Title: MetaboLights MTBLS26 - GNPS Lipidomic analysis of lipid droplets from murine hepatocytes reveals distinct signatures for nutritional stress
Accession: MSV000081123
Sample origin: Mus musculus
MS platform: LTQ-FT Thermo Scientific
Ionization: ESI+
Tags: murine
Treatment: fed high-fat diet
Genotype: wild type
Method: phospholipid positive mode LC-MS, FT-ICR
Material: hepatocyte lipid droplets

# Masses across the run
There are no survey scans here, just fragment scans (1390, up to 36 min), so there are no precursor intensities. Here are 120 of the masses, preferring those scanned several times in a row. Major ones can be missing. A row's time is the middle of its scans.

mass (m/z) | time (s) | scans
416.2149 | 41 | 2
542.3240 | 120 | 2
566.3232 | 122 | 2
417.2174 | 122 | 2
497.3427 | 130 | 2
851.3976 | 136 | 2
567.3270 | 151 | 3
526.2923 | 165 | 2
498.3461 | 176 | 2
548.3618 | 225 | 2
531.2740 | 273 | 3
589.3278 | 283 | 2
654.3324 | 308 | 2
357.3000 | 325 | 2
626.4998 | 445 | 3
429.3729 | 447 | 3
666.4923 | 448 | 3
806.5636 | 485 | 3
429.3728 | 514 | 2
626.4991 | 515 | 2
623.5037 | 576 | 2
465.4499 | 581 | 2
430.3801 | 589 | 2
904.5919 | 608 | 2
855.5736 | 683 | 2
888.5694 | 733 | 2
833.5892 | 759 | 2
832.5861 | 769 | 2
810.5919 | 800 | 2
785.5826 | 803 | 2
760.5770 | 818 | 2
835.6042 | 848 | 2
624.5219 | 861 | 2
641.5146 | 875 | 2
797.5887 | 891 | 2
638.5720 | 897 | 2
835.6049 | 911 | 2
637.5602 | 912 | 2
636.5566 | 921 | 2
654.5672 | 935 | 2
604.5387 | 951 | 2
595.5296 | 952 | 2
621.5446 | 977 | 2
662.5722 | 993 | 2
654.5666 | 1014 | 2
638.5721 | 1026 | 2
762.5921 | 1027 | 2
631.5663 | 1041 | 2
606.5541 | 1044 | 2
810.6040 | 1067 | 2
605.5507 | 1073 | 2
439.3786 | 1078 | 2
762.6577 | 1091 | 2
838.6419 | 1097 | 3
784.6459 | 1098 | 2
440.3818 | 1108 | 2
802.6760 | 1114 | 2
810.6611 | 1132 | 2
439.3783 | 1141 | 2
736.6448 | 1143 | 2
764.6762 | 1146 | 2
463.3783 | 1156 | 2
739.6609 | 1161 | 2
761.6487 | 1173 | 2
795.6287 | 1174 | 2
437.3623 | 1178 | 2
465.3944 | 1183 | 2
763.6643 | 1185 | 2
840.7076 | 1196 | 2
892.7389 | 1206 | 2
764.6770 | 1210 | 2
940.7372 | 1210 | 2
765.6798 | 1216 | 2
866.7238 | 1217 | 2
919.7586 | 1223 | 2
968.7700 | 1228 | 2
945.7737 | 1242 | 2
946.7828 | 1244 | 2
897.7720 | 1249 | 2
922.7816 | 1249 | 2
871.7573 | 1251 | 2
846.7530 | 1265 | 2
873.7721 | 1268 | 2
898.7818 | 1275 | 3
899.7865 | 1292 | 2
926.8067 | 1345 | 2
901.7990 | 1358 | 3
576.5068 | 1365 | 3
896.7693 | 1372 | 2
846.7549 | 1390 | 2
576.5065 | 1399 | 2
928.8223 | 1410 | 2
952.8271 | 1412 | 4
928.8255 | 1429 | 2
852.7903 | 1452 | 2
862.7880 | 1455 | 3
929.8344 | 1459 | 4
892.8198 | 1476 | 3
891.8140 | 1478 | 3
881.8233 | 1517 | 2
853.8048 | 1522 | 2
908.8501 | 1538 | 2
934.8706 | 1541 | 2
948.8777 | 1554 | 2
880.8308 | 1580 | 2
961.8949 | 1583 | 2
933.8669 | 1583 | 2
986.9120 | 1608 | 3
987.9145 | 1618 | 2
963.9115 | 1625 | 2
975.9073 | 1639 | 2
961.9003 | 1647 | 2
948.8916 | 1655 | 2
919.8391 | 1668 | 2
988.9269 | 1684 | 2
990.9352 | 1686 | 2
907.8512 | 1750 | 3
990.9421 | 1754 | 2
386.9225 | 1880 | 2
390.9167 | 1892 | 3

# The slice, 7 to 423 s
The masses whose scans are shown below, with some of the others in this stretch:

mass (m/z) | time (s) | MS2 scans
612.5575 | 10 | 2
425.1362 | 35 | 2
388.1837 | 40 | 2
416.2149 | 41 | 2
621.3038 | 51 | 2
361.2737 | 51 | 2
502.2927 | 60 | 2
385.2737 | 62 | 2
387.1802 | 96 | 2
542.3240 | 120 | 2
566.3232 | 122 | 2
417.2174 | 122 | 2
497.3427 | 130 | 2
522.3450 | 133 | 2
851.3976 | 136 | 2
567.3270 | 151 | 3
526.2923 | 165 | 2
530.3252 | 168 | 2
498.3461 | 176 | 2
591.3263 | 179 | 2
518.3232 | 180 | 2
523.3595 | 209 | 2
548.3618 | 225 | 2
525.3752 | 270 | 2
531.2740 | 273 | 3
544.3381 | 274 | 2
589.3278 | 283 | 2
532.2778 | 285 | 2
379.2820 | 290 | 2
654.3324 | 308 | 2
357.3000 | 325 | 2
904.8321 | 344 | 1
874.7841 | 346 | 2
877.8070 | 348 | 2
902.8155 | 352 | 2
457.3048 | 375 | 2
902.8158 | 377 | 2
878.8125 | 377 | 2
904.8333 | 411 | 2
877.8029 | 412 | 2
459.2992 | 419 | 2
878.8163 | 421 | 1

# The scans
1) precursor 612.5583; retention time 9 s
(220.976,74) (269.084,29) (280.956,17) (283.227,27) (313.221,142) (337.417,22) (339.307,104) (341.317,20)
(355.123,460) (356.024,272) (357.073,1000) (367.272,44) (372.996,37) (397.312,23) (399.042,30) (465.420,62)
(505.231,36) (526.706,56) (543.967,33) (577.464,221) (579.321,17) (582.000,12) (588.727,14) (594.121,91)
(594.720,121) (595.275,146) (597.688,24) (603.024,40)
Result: Tentative composition C37H74NO5+. This scan alone may not settle the call. Much of the strong signal is not assigned to this ion.

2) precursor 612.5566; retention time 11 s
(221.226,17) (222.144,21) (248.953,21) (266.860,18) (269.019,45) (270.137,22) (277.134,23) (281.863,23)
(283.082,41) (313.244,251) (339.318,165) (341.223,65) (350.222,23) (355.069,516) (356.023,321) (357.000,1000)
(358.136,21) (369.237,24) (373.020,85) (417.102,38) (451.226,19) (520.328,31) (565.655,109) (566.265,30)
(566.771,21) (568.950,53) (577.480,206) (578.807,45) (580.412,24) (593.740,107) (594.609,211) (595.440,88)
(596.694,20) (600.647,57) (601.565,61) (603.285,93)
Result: Tentative composition C37H74NO5+. This scan alone may not settle the call. Much of the strong signal is not assigned to this ion.

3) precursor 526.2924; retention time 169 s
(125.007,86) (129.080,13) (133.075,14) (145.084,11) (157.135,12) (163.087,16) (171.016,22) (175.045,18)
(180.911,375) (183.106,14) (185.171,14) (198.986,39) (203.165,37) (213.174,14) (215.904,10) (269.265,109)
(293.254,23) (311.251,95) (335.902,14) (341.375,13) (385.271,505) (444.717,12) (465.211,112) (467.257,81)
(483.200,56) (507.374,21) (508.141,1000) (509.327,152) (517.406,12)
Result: Tentative composition C27H45NO7P+. Much of the strong signal is not assigned to this ion.

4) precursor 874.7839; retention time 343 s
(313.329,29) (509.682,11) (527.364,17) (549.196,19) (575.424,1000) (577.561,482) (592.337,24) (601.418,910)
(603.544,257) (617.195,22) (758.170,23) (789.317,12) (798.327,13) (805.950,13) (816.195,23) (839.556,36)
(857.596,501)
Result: Tentative composition C55H104NO6+. This scan alone may not settle the call. Much of the strong signal is not assigned to this ion.

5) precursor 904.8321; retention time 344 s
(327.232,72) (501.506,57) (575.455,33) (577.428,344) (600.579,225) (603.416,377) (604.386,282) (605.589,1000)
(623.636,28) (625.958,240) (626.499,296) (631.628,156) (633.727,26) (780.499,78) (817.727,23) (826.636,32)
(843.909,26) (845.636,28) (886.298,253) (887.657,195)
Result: Tentative composition C57H110NO6+.

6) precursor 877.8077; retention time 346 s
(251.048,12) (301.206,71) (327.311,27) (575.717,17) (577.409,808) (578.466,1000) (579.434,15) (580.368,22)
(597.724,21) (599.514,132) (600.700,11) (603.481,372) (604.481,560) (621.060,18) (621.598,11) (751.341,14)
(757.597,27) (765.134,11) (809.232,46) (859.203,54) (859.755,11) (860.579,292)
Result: Tentative composition C55H106NO6+. What was isolated is the M+1 isotope of that ion.

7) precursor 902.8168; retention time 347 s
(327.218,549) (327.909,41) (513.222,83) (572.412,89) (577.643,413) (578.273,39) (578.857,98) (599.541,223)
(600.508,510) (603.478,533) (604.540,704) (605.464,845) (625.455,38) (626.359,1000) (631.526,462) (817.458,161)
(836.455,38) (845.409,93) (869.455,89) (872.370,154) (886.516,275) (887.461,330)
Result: Tentative composition C57H108NO6+.

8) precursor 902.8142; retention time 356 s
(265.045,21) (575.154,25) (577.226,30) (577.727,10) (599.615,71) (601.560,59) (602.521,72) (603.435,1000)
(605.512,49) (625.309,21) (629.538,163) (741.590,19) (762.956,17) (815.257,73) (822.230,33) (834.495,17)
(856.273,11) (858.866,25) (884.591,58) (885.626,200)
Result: Tentative composition C57H108NO6+. Much of the strong signal is not assigned to this ion.

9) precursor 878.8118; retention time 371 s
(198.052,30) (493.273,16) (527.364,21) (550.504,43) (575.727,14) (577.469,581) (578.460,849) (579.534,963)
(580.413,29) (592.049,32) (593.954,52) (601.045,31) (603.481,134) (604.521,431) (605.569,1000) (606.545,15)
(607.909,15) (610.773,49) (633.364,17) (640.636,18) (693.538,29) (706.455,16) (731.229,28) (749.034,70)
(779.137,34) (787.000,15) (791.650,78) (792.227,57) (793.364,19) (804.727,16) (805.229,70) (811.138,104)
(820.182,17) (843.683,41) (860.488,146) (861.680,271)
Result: Tentative composition C55H108NO6+. Much of the strong signal is not assigned to this ion.

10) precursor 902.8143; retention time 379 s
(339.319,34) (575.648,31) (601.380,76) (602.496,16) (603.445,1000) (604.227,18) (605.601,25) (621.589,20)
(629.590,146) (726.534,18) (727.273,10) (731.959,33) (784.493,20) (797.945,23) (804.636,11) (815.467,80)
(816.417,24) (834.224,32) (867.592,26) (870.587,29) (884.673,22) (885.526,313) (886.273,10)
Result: Tentative composition C57H108NO6+. Much of the strong signal is not assigned to this ion.

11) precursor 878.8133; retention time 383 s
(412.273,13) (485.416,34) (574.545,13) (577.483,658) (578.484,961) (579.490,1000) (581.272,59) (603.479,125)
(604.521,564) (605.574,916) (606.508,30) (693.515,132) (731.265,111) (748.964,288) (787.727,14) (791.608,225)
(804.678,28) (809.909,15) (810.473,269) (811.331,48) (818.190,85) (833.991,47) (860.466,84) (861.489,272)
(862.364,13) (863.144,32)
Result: Tentative composition C55H108NO6+. Much of the strong signal is not assigned to this ion.

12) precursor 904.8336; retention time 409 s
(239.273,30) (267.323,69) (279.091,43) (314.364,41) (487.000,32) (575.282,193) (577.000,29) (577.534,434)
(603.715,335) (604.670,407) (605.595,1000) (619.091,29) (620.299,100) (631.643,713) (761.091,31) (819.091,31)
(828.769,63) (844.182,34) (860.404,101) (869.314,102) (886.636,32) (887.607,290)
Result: Composition C57H110NO6+; not identified further. This scan alone may not settle the call.

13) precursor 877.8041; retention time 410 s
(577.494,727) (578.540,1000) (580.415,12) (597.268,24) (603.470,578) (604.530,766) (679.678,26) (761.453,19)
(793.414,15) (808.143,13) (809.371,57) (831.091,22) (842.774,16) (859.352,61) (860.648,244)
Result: Tentative composition C55H106NO6+. What was isolated is the M+1 isotope of that ion.

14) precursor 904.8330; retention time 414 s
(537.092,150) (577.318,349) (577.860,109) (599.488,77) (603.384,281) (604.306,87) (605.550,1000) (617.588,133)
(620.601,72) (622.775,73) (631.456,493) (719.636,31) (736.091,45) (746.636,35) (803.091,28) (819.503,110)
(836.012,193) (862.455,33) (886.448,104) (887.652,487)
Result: Tentative composition C57H110NO6+.

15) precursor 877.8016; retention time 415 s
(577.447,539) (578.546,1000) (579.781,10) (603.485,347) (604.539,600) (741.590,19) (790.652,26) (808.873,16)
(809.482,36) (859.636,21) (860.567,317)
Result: Tentative composition C55H106NO6+. What was isolated is the M+1 isotope of that ion. Estimated probability 0.68.

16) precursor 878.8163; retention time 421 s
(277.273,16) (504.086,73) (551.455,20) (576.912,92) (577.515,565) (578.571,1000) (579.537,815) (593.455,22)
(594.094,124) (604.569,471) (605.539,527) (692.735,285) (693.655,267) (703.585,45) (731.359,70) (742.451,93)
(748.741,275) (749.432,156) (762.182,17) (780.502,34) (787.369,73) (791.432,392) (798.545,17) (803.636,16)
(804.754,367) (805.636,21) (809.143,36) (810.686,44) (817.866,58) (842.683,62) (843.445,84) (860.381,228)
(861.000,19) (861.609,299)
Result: Composition C55H108NO6+; not identified further. Estimated probability 0.91.
Fragment ions:
577.515 = C37H69O4+
579.537 = C37H71O4+
604.569 = C39H74NO3+
692.735 = C46H94NO2+

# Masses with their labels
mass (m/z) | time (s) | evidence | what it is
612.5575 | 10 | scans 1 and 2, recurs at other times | tentatively C37H74NO5+ (the spectrum may be mixed) (perhaps background, or a peak's tail)
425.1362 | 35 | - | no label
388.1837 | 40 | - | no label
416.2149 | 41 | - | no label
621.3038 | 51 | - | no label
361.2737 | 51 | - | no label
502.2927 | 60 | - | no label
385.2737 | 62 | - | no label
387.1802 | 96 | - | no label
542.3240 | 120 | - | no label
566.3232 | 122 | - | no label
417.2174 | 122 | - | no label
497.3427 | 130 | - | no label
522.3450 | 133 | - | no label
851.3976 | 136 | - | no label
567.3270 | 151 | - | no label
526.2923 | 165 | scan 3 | tentatively C27H45NO7P+ (the spectrum may be mixed)
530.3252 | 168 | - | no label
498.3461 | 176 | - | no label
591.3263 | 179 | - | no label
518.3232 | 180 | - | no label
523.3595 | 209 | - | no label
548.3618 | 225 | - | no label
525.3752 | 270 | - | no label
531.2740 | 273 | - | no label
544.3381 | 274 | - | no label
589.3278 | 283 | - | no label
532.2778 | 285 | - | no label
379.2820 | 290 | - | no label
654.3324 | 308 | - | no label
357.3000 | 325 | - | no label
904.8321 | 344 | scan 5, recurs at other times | tentatively C57H110NO6+ (perhaps background, or a peak's tail)
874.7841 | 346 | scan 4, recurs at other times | tentatively C55H104NO6+ (the spectrum may be mixed) (perhaps background, or a peak's tail)
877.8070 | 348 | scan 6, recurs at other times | perhaps an isotope peak of C55H106NO6+ (perhaps background, or a peak's tail)
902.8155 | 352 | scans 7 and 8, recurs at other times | tentatively C57H108NO6+ (perhaps background, or a peak's tail)
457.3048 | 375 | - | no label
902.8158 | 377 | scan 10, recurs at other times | tentatively C57H108NO6+ (the spectrum may be mixed) (perhaps background, or a peak's tail)
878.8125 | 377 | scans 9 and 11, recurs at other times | tentatively C55H108NO6+ (the spectrum may be mixed) (perhaps background, or a peak's tail)
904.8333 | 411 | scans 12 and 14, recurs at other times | probably C57H110NO6+ (perhaps background, or a peak's tail)
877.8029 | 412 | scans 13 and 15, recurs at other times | perhaps an isotope peak of C55H106NO6+ (perhaps background, or a peak's tail)
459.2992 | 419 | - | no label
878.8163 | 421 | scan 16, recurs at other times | C55H108NO6+ (perhaps background, or a peak's tail)